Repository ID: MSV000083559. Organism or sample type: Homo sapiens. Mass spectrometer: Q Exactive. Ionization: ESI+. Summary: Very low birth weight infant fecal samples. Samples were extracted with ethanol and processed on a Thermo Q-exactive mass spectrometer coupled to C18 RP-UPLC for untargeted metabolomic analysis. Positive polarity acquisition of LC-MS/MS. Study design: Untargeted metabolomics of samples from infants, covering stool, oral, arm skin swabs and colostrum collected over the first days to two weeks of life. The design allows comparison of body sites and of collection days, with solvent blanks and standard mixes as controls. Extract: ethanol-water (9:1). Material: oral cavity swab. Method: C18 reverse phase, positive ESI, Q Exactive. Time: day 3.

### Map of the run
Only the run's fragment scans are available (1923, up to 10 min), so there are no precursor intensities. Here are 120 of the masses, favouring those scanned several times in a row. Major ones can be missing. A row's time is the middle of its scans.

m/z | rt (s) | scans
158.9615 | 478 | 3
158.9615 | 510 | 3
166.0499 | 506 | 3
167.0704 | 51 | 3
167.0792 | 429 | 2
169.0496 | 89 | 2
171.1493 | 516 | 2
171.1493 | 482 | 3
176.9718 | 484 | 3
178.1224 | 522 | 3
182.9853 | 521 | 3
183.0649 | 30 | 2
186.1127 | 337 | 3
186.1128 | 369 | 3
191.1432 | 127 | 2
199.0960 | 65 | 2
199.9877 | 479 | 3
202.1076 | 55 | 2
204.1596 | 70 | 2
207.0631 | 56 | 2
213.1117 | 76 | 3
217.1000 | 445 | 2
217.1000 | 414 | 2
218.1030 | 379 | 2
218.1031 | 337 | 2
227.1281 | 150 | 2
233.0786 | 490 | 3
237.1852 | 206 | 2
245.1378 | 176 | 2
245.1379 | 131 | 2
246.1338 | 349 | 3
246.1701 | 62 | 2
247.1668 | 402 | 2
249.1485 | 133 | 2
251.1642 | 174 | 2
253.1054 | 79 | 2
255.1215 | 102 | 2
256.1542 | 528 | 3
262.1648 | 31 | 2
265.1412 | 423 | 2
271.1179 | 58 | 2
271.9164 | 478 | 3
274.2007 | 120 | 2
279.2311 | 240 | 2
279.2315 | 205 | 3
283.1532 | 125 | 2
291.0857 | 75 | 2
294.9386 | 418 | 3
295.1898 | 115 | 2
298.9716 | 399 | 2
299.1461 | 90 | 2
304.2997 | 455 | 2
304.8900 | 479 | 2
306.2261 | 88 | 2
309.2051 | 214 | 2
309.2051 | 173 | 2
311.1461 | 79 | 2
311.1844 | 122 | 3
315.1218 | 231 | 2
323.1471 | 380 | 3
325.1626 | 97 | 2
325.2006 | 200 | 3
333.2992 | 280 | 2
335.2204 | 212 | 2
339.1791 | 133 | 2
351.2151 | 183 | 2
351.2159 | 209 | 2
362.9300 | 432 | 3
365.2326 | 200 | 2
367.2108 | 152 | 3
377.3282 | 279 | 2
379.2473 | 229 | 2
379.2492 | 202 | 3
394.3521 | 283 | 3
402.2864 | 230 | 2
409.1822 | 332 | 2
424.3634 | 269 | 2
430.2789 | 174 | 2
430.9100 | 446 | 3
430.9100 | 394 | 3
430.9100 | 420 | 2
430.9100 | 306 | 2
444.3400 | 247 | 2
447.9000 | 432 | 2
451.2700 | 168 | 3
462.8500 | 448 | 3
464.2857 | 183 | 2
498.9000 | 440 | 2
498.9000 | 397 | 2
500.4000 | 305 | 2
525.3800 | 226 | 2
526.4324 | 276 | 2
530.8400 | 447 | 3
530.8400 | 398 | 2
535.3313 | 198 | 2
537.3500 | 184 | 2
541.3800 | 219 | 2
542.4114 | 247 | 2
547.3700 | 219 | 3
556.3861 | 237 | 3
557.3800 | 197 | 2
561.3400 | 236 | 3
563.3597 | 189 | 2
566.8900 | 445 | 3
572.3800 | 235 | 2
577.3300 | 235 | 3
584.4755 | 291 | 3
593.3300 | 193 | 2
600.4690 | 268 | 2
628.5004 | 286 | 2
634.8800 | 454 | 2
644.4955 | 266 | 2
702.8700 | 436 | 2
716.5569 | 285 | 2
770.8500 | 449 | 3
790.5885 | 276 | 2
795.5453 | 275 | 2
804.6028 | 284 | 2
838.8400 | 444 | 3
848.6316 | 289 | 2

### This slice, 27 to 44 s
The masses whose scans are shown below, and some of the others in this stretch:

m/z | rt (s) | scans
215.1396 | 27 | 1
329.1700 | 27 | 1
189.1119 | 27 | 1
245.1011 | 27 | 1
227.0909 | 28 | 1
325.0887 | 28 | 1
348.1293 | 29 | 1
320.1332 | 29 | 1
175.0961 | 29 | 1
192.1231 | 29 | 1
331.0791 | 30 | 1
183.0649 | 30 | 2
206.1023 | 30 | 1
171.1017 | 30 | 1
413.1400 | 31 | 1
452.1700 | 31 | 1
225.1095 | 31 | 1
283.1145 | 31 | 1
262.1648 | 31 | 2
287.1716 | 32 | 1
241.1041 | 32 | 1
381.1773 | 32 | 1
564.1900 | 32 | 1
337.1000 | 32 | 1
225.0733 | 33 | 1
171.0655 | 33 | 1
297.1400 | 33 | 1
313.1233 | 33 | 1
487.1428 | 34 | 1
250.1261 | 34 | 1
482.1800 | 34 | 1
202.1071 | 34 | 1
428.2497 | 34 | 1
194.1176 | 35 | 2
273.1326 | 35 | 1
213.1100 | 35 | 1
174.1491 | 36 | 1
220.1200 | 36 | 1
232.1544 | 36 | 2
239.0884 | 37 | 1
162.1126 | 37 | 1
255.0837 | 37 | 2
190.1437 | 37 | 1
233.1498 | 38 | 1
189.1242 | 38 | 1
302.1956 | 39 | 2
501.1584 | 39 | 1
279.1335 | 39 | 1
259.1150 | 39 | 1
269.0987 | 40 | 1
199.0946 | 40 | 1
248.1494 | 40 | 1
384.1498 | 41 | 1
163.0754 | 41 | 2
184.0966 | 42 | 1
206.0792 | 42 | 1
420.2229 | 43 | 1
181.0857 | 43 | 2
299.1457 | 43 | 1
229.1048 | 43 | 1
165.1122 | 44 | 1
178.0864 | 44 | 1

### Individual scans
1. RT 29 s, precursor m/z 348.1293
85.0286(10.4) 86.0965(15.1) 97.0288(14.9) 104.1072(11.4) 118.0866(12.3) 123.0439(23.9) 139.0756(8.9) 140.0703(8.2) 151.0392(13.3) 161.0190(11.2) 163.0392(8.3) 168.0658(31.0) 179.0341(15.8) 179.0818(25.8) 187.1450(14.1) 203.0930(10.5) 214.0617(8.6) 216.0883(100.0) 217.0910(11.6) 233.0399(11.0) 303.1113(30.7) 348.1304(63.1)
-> Likely Kinetin Riboside, OCC1OC(n2cnc3c(NCc4ccco4)ncnc32)C(O)C1O or a close isomer (C15H17N5O5, [M+H]+). (p = 0.81).
Fragment ions: 85.0286 C4H5O2+; 86.0965 C5H12N+; 97.0288 C5H5O2+; 118.0866 C5H12NO2+; 123.0439 C7H7O2+; 139.0756 C8H11O2+; 140.0703 C7H10NO2+; 151.0392 C8H7O3+ (loss of C7H11N5O2); 161.0190 C4H5N2O5+ (loss of C11H13N3); 163.0392 C9H7O3+ (loss of C6H11N5O2); 168.0658 C8H10NO3+ (loss of C7H8N4O2); 179.0341 C9H7O4+ (loss of C6H11N5O); 179.0818 C9H11N2O2+ (loss of C6H7N3O3); 203.0930 C10H11N4O+ (loss of C5H7NO4); 214.0617 C11H8N3O2+ (loss of C4H10N2O3); 216.0883 C10H10N5O+ (loss of C5H8O4); 348.1304 C15H18N5O5+ (precursor)
Structure candidates for C15H17N5O5 [M+H]+, most likely first: Kinetin Riboside, OCC1OC(n2cnc3c(NCc4ccco4)ncnc32)C(O)C1O 30%; something else 70%

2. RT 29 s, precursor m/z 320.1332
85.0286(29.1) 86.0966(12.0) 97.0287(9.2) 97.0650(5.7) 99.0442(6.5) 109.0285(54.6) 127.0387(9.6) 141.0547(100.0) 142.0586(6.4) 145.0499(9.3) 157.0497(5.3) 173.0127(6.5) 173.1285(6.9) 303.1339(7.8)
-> C13H22NO8+; most likely C13H18O8 as [M+NH4]+. No structure assigned. (p = 0.96). Likely class: Organooxygen compounds.
Fragment ions: 85.0286 C4H5O2+; 97.0287 C5H5O2+; 97.0650 C6H9O+; 99.0442 C5H7O2+; 109.0285 C6H5O2+; 127.0387 C6H7O3+ (loss of C7H15NO5); 141.0547 C7H9O3+ (loss of C6H13NO5); 145.0499 C6H9O4+ (loss of C7H13NO4); 157.0497 C7H9O4+ (loss of C6H13NO4)
Structure candidates for C13H18O8 [M+NH4]+, most likely first: Methoxybenzenediol + O-Hex, COc1cc(O)ccc1OC1OC(CO)C(O)C(O)C1O 26%; COc1cc(O)cc(OC2OC(CO)C(O)C(O)C2O)c1 13%; Tachioside, COc1cc(OC2OC(CO)C(O)C(O)C2O)ccc1O 12%; COc1ccc(O)c(OC2OC(CO)C(O)C(O)C2O)c1 7%; COc1c(O)cccc1OC1OC(CO)C(O)C(O)C1O 6%; something else 36%

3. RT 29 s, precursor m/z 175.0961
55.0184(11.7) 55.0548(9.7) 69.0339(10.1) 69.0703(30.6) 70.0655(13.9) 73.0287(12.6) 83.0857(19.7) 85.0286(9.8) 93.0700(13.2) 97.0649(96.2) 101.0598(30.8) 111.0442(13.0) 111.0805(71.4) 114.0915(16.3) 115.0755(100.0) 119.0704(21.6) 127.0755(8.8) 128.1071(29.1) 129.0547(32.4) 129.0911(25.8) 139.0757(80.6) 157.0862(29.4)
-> Precursor ion composition C8H15O4+; no structure assigned.
Fragment ions: 55.0184 C3H3O+ (loss of C5H12O3); 55.0548 C4H7+ (loss of C4H8O4); 69.0339 C4H5O+ (loss of C4H10O3); 69.0703 C5H9+ (loss of C3H6O4); 73.0287 C3H5O2+ (loss of C5H10O2); 83.0857 C6H11+ (loss of C2H4O4); 85.0286 C4H5O2+ (loss of C4H10O2); 93.0700 C7H9+; 97.0649 C6H9O+ (loss of C2H6O3); 101.0598 C5H9O2+ (loss of C3H6O2); 111.0442 C6H7O2+; 111.0805 C7H11O+ (loss of CH2O2 + H2O); 115.0755 C6H11O2+ (loss of C2H4O2); 119.0704 C5H11O3+ (loss of C3H4O); 127.0755 C7H11O2+ (loss of CH4O2); 129.0547 C6H9O3+ (loss of C2H6O); 129.0911 C7H13O2+ (loss of CH2O2); 139.0757 C8H11O2+ (loss of 2 H2O); 157.0862 C8H13O3+ (loss of H2O)

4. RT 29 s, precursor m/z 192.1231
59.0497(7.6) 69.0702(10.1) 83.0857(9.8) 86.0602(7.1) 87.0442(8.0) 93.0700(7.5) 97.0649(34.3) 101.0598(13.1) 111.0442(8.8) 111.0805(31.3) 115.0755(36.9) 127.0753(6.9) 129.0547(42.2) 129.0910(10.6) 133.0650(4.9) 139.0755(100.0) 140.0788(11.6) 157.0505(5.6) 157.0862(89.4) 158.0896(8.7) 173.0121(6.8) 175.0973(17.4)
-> The ion is C8H18NO4+. (p = 1.00).
Fragment ions: 59.0497 C3H7O+ (loss of C5H11NO3); 69.0702 C5H9+ (loss of C3H9NO4); 83.0857 C6H11+ (loss of C2H7NO4); 87.0442 C4H7O2+ (loss of C4H11NO2); 93.0700 C7H9+; 97.0649 C6H9O+; 101.0598 C5H9O2+ (loss of C3H9NO2); 111.0442 C6H7O2+; 111.0805 C7H11O+; 115.0755 C6H11O2+ (loss of C2H7NO2); 127.0753 C7H11O2+; 129.0547 C6H9O3+; 129.0910 C7H13O2+ (loss of CH5NO2); 139.0755 C8H11O2+ (loss of 2 H2O + NH3); 157.0862 C8H13O3+ (loss of H2O + NH3); 175.0973 C8H15O4+ (loss of NH3)

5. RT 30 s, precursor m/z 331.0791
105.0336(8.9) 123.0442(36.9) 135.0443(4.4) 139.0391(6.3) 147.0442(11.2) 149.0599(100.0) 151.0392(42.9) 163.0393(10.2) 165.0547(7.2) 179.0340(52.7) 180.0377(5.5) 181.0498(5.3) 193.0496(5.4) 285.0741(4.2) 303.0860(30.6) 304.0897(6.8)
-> By mass alone: 139.0391 C7H7O3+, 123.0442 C7H7O2+. No confident formula. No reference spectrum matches.

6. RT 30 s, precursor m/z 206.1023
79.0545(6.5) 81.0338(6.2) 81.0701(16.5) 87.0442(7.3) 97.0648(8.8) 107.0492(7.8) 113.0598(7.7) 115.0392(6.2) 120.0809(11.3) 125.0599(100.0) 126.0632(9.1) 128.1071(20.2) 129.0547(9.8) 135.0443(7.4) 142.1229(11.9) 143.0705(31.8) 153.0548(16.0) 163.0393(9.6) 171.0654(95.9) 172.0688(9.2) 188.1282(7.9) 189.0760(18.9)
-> The ion is C8H16NO5+. (p = 1.00).
Fragment ions: 79.0545 C6H7+; 81.0338 C5H5O+; 81.0701 C6H9+ (loss of C2H7NO5); 87.0442 C4H7O2+ (loss of C4H9NO3); 97.0648 C6H9O+ (loss of C2H7NO4); 107.0492 C7H7O+; 113.0598 C6H9O2+ (loss of C2H7NO3); 115.0392 C5H7O3+ (loss of C3H9NO2); 125.0599 C7H9O2+; 129.0547 C6H9O3+ (loss of C2H7NO2); 135.0443 C8H7O2+; 143.0705 C7H11O3+ (loss of CH5NO2); 153.0548 C8H9O3+ (loss of 2 H2O + NH3); 171.0654 C8H11O4+ (loss of H2O + NH3); 189.0760 C8H13O5+ (loss of NH3)

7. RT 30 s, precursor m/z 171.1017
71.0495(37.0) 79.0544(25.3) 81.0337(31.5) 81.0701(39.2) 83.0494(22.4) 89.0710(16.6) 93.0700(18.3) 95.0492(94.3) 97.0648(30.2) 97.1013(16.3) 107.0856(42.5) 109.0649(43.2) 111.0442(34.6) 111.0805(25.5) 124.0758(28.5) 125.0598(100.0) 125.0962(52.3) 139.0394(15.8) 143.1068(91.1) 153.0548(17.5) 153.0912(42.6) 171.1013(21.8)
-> Formula only (level 4): ion C9H15O3+; adduct uncertain.
Fragment ions: 71.0495 C4H7O+ (loss of C5H8O2); 79.0544 C6H7+ (loss of C3H8O3); 81.0337 C5H5O+ (loss of C4H10O2); 81.0701 C6H9+ (loss of C3H6O3); 83.0494 C5H7O+ (loss of C4H8O2); 93.0700 C7H9+ (loss of C2H6O3); 95.0492 C6H7O+ (loss of C3H8O2); 97.0648 C6H9O+ (loss of C3H6O2); 97.1013 C7H13+ (loss of C2H2O3); 107.0856 C8H11+ (loss of CH2O2 + H2O); 109.0649 C7H9O+ (loss of C2H6O2); 111.0442 C6H7O2+ (loss of C3H8O); 111.0805 C7H11O+ (loss of C2H4O2); 125.0598 C7H9O2+ (loss of C2H6O); 143.1068 C8H15O2+ (loss of CO); 153.0912 C9H13O2+ (loss of H2O); 171.1013 C9H15O3+ (precursor)

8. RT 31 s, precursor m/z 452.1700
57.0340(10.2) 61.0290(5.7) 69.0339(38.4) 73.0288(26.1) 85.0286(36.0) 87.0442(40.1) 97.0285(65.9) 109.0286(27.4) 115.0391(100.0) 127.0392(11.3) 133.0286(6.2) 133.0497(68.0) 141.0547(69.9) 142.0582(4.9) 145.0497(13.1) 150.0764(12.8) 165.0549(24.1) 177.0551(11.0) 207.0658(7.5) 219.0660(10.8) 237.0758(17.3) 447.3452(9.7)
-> Candidate ion formulas, none certain: C25H26NO7+ 0.79. The first would be C25H25NO7 as [M+H]+. Under C25H26NO7+: assigned ions: 237.0758 C12H13O5+, 219.0660 C12H11O4+, 207.0658 C11H11O4+, 177.0551 C10H9O3+, 165.0549 C9H9O3+, 150.0764 C5H12NO4+, 145.0497 C6H9O4+, 141.0547 C7H9O3+, 133.0497 C5H9O4+, 133.0286 C8H5O2+, 127.0392 C6H7O3+, 115.0391 C5H7O3+, 109.0286 C6H5O2+, 97.0285 C5H5O2+, 87.0442 C4H7O2+, 85.0286 C4H5O2+, 73.0288 C3H5O2+, 69.0339 C4H5O+, 61.0290 C2H5O2+, 57.0340 C3H5O+. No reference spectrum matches.

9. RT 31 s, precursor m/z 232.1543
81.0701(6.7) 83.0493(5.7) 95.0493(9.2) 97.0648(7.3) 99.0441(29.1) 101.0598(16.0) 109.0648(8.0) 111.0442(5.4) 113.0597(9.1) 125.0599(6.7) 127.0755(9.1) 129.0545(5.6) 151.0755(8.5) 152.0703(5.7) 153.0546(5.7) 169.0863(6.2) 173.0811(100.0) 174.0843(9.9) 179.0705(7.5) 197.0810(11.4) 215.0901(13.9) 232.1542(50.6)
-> The ion is C11H22NO4+. (p = 1.00).
Fragment ions: 81.0701 C6H9+ (loss of C5H13NO4); 83.0493 C5H7O+ (loss of C6H15NO3); 95.0493 C6H7O+; 97.0648 C6H9O+ (loss of C5H13NO3); 99.0441 C5H7O2+ (loss of C6H15NO2); 101.0598 C5H9O2+ (loss of C6H13NO2); 109.0648 C7H9O+; 111.0442 C6H7O2+; 113.0597 C6H9O2+ (loss of C5H13NO2); 125.0599 C7H9O2+; 127.0755 C7H11O2+ (loss of C4H11NO2); 129.0545 C6H9O3+ (loss of C5H13NO); 151.0755 C9H11O2+; 152.0703 C8H10NO2+; 169.0863 C9H13O3+; 173.0811 C8H13O4+ (loss of C3H9N); 232.1542 C11H22NO4+ (precursor)

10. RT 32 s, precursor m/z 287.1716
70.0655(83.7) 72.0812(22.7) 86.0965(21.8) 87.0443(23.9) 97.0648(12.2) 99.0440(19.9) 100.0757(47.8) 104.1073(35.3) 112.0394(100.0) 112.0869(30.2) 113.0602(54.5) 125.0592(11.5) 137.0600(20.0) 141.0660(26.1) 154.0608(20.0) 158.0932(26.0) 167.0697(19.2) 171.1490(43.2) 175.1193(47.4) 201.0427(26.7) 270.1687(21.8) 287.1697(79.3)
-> Candidate ion formulas, none certain: C12H23N4O4+ 0.84. The first would be C12H22N4O4 as [M+H]+. Under C12H23N4O4+: fragment formulas: 175.1193 C6H15N4O2+, 171.1490 C9H19N2O+, 167.0697 C9H11O3+, 158.0932 C6H12N3O2+, 154.0608 C6H8N3O2+, 141.0660 C6H9N2O2+, 137.0600 C8H9O2+, 125.0592 C7H9O2+, 113.0602 C6H9O2+, 112.0869 C5H10N3+, 112.0394 C5H6NO2+, 104.1073 C5H14NO+, 100.0757 C5H10NO+, 99.0440 C5H7O2+, 97.0648 C6H9O+, 87.0443 C4H7O2+, 86.0965 C5H12N+, 72.0812 C4H10N+, 70.0655 C4H8N+. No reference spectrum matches.

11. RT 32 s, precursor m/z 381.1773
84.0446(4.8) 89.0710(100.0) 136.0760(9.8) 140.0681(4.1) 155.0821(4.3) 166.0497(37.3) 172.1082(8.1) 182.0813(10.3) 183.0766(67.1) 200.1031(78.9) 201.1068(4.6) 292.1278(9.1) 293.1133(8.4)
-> Tentatively Ala-Gln-Tyr, CC(N)C(=O)NC(CCC(N)=O)C(=O)NC(Cc1ccc(O)cc1)C(=O)O or a related isomer (C17H24N4O6, [M+H]+). (p = 0.66). Likely class: Polypeptides.
Fragment ions: 84.0446 C4H6NO+; 89.0710 C3H9N2O+; 136.0760 C8H10NO+; 155.0821 C7H11N2O2+; 166.0497 C8H8NO3+; 172.1082 C7H14N3O2+; 182.0813 C9H12NO3+ (loss of C8H13N3O3); 183.0766 C8H11N2O3+ (loss of C9H14N2O3); 200.1031 C8H14N3O3+ (loss of C9H11NO3); 293.1133 C14H17N2O5+ (loss of C3H8N2O)

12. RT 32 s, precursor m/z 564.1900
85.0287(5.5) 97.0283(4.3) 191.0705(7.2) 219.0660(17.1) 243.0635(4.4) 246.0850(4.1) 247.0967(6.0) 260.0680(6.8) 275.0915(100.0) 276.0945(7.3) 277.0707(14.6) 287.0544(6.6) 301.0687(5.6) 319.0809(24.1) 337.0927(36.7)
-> C23H34NO15+; most likely C23H30O15 as [M+NH4]+. No structure assigned. (p = 0.73).
Fragment ions: 85.0287 C4H5O2+; 97.0283 C5H5O2+; 191.0705 C11H11O3+; 219.0660 C12H11O4+; 247.0967 C14H15O4+; 275.0915 C15H15O5+; 277.0707 C14H13O6+; 287.0544 C15H11O6+; 337.0927 C16H17O8+

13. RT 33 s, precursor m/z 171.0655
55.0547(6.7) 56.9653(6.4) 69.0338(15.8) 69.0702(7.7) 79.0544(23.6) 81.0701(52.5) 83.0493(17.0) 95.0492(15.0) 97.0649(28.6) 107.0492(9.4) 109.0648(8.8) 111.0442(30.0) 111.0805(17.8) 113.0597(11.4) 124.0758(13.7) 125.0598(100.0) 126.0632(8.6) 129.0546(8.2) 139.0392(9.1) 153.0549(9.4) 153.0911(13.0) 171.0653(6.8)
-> The ion is C8H11O4+. (p = 1.00).
Fragment ions: 55.0547 C4H7+ (loss of C4H4O4); 69.0338 C4H5O+ (loss of C4H6O3); 69.0702 C5H9+ (loss of C3H2O4); 79.0544 C6H7+ (loss of C2H4O4); 81.0701 C6H9+ (loss of C2H2O4); 83.0493 C5H7O+ (loss of C3H4O3); 95.0492 C6H7O+ (loss of C2H4O3); 97.0649 C6H9O+ (loss of C2H2O3); 107.0492 C7H7O+ (loss of CH2O2 + H2O); 109.0648 C7H9O+ (loss of CH2O3); 111.0442 C6H7O2+ (loss of C2H4O2); 113.0597 C6H9O2+ (loss of C2H2O2); 125.0598 C7H9O2+ (loss of CH2O2); 129.0546 C6H9O3+ (loss of C2H2O); 139.0392 C7H7O3+ (loss of CH4O); 153.0549 C8H9O3+ (loss of H2O); 171.0653 C8H11O4+ (precursor)

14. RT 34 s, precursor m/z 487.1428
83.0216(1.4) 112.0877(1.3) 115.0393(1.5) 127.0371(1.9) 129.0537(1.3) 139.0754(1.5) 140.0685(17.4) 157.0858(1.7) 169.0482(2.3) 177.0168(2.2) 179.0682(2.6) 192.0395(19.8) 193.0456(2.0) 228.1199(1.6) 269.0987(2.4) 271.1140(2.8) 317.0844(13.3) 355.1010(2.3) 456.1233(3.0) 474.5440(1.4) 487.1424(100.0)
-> Ion formula probably C19H28NaO13+. (p = 0.52).
Fragment ions: 115.0393 C5H7O3+; 127.0371 C4H8NaO3+; 129.0537 C6H9O3+; 139.0754 C8H11O2+; 157.0858 C8H13O3+; 169.0482 C6H10NaO4+; 177.0168 C7H6NaO4+; 179.0682 C8H12NaO3+; 192.0395 C8H9NaO4+•; 269.0987 C11H18NaO6+; 317.0844 C11H18NaO9+ (loss of C8H10O4); 355.1010 C14H20NaO9+ (loss of C5H8O4); 456.1233 C18H25NaO12+•; 487.1424 C19H28NaO13+ (precursor)

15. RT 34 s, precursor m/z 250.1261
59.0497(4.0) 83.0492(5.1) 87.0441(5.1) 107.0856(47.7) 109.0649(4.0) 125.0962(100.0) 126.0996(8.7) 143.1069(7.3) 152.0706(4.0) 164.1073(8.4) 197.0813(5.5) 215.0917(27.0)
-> By mass alone: 164.1073 C10H14NO+, 107.0856 C8H11+, 83.0492 C5H7O+. Candidate ion formulas, none certain: C14H20NOS+ 0.17. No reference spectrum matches.

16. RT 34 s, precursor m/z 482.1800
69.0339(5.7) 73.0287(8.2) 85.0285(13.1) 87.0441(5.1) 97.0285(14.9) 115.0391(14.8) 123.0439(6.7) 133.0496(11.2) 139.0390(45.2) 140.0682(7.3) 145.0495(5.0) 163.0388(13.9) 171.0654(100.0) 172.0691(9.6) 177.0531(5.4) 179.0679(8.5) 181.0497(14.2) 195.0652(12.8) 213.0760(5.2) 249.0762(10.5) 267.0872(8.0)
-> By mass alone: 139.0390 C7H7O3+, 123.0439 C7H7O2+, 115.0391 C5H7O3+, 97.0285 C5H5O2+, 87.0441 C4H7O2+, 85.0285 C4H5O2+, 73.0287 C3H5O2+, 69.0339 C4H5O+. No confident formula. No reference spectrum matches.

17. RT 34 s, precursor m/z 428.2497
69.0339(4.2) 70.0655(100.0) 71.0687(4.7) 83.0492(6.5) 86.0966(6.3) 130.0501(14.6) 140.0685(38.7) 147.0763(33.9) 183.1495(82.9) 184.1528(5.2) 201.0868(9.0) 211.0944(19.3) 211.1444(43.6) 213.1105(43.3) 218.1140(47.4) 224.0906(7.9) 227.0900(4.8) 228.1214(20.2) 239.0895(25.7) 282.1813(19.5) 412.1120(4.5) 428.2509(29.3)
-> C19H34N5O6+; most likely C19H33N5O6 as [M+H]+. No structure assigned. (p = 0.97). Likely class: Polypeptides.
Fragment ions: 69.0339 C4H5O+; 70.0655 C4H8N+; 83.0492 C5H7O+; 86.0966 C5H12N+; 130.0501 C5H8NO3+; 140.0685 C5H8N4O+•; 147.0763 C5H11N2O3+; 183.1495 C10H19N2O+; 201.0868 C8H13N2O4+; 211.0944 C9H13N3O3+•; 211.1444 C11H19N2O2+; 213.1105 C9H15N3O3+•; 218.1140 C8H16N3O4+; 228.1214 C9H16N4O3+•; 239.0895 C10H13N3O4+•; 282.1813 C14H24N3O3+ (loss of C5H10N2O3); 428.2509 C19H34N5O6+ (precursor)
Structure candidates for C19H33N5O6 [M+H]+, most likely first: CCC(C)C(NC(=O)C1CCCN1)C(=O)NC(C)C(=O)NC(CCC(N)=O)C(=O)O (in silico) 9%; CC(C)CC(NC(=O)C1CCCN1)C(=O)NC(C)C(=O)NC(CCC(N)=O)C(=O)O (in silico) 5%; something else 86%

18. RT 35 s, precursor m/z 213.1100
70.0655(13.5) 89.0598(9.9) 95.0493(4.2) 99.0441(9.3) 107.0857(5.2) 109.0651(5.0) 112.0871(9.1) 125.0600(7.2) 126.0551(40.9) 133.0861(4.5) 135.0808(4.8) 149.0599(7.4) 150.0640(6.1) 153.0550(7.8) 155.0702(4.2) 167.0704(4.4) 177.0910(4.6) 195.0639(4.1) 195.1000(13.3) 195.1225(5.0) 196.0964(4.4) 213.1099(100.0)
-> Losses from the precursor: H2O to 195.1000. By mass alone: 155.0702 C8H11O3+, 153.0550 C8H9O3+, 133.0861 C6H13O3+, 112.0871 C5H10N3+, 89.0598 C4H9O2+, 70.0655 C4H8N+. No confident formula. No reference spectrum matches.

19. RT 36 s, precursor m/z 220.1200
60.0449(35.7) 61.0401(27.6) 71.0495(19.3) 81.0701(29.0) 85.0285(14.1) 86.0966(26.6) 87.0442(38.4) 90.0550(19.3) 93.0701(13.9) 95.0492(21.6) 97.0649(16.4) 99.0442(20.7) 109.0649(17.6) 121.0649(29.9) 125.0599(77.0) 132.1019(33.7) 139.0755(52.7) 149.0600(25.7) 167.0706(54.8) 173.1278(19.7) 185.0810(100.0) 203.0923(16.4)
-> By mass alone: 99.0442 C5H7O2+, 97.0649 C6H9O+, 90.0550 C3H8NO2+, 87.0442 C4H7O2+, 86.0966 C5H12N+, 85.0285 C4H5O2+, 81.0701 C6H9+, 71.0495 C4H7O+, 60.0449 C2H6NO+. No confident formula. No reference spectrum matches.

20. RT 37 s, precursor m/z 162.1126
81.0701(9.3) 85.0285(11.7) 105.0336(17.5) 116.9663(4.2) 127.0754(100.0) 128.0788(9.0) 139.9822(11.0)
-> C7H16NO3+; most likely C7H12O3 as [M+NH4]+. No structure assigned. (p = 0.96).
Fragment ions: 81.0701 C6H9+; 85.0285 C4H5O2+; 127.0754 C7H11O2+ (loss of H2O + NH3)

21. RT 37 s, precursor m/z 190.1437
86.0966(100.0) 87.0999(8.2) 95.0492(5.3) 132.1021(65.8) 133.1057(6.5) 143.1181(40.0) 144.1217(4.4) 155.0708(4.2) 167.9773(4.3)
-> C9H20NO3+; most likely C9H19NO3 as [M+H]+. No structure assigned. (p = 0.95). Likely class: Carboxylic acids and derivatives.
Fragment ions: 86.0966 C5H12N+ (loss of C4H8O3); 95.0492 C6H7O+; 132.1021 C6H14NO2+ (loss of C3H6O)
Structure candidates for C9H19NO3 [M+H]+, most likely first: CC(C)CC(NC(C)CO)C(=O)O 18%; CCC(O)NC(CC(C)C)C(=O)O (in silico) 3%; something else 79%

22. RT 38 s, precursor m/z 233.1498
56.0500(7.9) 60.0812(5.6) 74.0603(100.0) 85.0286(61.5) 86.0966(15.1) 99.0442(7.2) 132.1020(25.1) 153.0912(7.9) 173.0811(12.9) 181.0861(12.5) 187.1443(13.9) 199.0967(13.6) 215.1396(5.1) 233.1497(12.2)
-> C10H21N2O4+; most likely C10H20N2O4 as [M+H]+. No structure assigned. (p = 0.93). Likely class: Carboxylic acids and derivatives.
Fragment ions: 56.0500 C3H6N+ (loss of C7H15NO4); 60.0812 C3H10N+ (loss of C7H11NO4); 74.0603 C3H8NO+ (loss of C7H13NO3); 85.0286 C4H5O2+ (loss of C6H16N2O2); 86.0966 C5H12N+ (loss of C5H9NO4); 99.0442 C5H7O2+ (loss of C5H14N2O2); 132.1020 C6H14NO2+ (loss of C4H7NO2); 153.0912 C9H13O2+; 173.0811 C8H13O4+ (loss of C2H8N2); 187.1443 C9H19N2O2+ (loss of CH2O2); 215.1396 C10H19N2O3+ (loss of H2O); 233.1497 C10H21N2O4+ (precursor)
Structure candidates for C10H20N2O4 [M+H]+, most likely first: Threonylleucine, CC(C)CC(NC(=O)C(N)C(C)O)C(=O)O 17%; Thr-Ile, CCC(C)C(NC(=O)C(N)C(C)O)C(=O)O 5%; something else 78%

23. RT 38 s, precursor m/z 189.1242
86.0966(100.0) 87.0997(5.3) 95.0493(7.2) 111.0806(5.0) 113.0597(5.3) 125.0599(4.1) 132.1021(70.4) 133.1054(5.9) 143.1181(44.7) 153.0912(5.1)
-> C8H17N2O3+; most likely C8H16N2O3 as [M+H]+. No structure assigned. (p = 0.93). Likely class: Carboxylic acids and derivatives.
Fragment ions: 86.0966 C5H12N+ (loss of C3H5NO3); 95.0493 C6H7O+; 111.0806 C7H11O+ (loss of CH6N2O2); 113.0597 C6H9O2+ (loss of C2H8N2O); 125.0599 C7H9O2+; 132.1021 C6H14NO2+ (loss of C2H3NO); 143.1181 C7H15N2O+ (loss of CH2O2)
Structure candidates for C8H16N2O3 [M+H]+, most likely first: Gly-Ile, CCC(C)C(NC(=O)CN)C(=O)O 15%; Gly-Leu, CC(C)CC(NC(=O)CN)C(=O)O 12%; something else 73%

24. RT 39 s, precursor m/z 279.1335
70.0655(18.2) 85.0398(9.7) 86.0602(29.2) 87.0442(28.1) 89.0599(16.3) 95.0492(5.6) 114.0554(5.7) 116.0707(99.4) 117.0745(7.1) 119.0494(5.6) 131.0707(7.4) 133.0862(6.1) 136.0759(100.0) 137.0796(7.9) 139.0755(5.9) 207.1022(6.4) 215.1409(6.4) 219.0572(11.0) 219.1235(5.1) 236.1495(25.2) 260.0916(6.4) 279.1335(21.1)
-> Tentatively tyrosyl-proline, NC(Cc1ccc(O)cc1)C(=O)N1CCCC1C(=O)O or a related isomer (C14H18N2O4, [M+H]+). (p = 0.60). Likely class: Carboxylic acids and derivatives.
Fragment ions: 70.0655 C4H8N+; 85.0398 C3H5N2O+ (loss of C11H14O3); 86.0602 C4H8NO+ (loss of C10H11NO3); 87.0442 C4H7O2+ (loss of C10H12N2O2); 95.0492 C6H7O+ (loss of C8H12N2O3); 114.0554 C5H8NO2+ (loss of C9H11NO2); 116.0707 C5H10NO2+ (loss of C9H9NO2); 119.0494 C8H7O+ (loss of C6H12N2O3); 131.0707 C6H11O3+ (loss of C8H8N2O); 136.0759 C8H10NO+ (loss of C6H9NO3); 139.0755 C8H11O2+ (loss of C6H8N2O2); 207.1022 C12H15O3+ (loss of C2H4N2O); 279.1335 C14H19N2O4+ (precursor)
Structure candidates for C14H18N2O4 [M+H]+, most likely first: tyrosyl-proline, NC(Cc1ccc(O)cc1)C(=O)N1CCCC1C(=O)O 43%; NC(Cc1cccc(O)c1)C(=O)N1CCCC1C(=O)O (in silico) 3%; something else 54%

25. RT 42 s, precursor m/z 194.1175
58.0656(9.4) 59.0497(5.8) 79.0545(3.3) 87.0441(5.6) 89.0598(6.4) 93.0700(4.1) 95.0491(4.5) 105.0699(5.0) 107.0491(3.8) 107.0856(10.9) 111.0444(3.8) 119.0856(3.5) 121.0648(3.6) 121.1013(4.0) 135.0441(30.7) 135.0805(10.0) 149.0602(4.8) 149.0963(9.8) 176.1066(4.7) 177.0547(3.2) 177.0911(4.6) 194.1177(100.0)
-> The ion is C11H16NO2+. (p = 1.00).
Fragment ions: 59.0497 C3H7O+ (loss of C8H9NO); 79.0545 C6H7+ (loss of C5H9NO2); 87.0441 C4H7O2+ (loss of C7H9N); 93.0700 C7H9+ (loss of C4H7NO2); 95.0491 C6H7O+ (loss of C5H9NO); 105.0699 C8H9+ (loss of C3H7NO2); 107.0491 C7H7O+ (loss of C4H9NO); 107.0856 C8H11+ (loss of C3H5NO2); 111.0444 C6H7O2+ (loss of C5H9N); 119.0856 C9H11+ (loss of C2H5NO2); 121.0648 C8H9O+ (loss of C3H7NO); 135.0441 C8H7O2+ (loss of C3H9N); 149.0602 C9H9O2+ (loss of C2H7N); 176.1066 C11H14NO+ (loss of H2O); 177.0911 C11H13O2+ (loss of NH3); 194.1177 C11H16NO2+ (precursor)

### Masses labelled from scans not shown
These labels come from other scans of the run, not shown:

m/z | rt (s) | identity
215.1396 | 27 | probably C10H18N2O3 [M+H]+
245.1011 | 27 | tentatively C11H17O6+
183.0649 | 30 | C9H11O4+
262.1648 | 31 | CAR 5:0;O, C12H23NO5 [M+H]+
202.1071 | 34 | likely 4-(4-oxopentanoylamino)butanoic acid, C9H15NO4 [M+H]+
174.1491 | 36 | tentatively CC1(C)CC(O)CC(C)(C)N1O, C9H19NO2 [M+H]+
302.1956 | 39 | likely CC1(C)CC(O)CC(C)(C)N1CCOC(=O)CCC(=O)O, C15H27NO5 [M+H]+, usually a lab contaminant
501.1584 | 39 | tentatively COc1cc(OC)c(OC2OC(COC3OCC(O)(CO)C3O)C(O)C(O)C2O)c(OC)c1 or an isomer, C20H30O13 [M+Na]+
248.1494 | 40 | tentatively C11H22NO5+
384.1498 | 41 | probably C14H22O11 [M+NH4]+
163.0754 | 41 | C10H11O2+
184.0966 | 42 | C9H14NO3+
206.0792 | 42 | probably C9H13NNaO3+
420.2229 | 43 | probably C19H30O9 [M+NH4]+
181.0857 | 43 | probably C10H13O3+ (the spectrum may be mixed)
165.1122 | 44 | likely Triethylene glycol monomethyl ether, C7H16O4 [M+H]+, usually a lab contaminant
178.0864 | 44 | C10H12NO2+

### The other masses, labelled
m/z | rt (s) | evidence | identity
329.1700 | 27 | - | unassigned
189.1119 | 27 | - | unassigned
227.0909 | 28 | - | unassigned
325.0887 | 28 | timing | probably [M+Na]+ of the molecule that gives 320.1332 (C13H18O8)
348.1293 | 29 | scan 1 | likely Kinetin Riboside or an isomer, C15H17N5O5 [M+H]+
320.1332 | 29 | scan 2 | probably C13H18O8 [M+NH4]+
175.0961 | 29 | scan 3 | C8H15O4+
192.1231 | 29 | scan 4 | C8H18NO4+
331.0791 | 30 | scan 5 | unassigned
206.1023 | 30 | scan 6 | C8H16NO5+
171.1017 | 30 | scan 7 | C9H15O3+
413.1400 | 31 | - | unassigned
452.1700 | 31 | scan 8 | unassigned
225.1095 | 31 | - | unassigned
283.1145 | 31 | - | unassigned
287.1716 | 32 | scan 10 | unassigned
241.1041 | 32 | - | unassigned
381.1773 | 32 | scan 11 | tentatively Ala-Gln-Tyr or an isomer, C17H24N4O6 [M+H]+
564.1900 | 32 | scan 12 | probably C23H30O15 [M+NH4]+
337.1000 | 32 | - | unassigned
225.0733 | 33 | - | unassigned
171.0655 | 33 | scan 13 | C8H11O4+
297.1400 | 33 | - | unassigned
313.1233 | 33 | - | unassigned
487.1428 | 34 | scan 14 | tentatively C19H28NaO13+
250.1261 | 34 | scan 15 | unassigned
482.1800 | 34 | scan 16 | unassigned
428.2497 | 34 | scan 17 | probably C19H33N5O6 [M+H]+
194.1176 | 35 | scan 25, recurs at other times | C11H16NO2+ (perhaps background, or a peak's tail)
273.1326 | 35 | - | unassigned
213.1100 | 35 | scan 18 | unassigned
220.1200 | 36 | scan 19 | unassigned
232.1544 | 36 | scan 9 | C11H22NO4+
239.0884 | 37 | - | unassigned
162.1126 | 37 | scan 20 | probably C7H12O3 [M+NH4]+
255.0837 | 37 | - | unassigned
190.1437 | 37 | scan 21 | probably C9H19NO3 [M+H]+
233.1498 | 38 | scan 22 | probably C10H20N2O4 [M+H]+
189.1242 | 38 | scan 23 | probably C8H16N2O3 [M+H]+
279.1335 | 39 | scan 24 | tentatively tyrosyl-proline or an isomer, C14H18N2O4 [M+H]+
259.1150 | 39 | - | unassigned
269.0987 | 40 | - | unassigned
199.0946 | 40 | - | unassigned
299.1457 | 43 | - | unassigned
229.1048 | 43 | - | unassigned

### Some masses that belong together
- At 29 s, 2 masses probably come from one molecule, C13H18O8: 320.1332 [M+NH4]+ and 325.0887 [M+Na]+.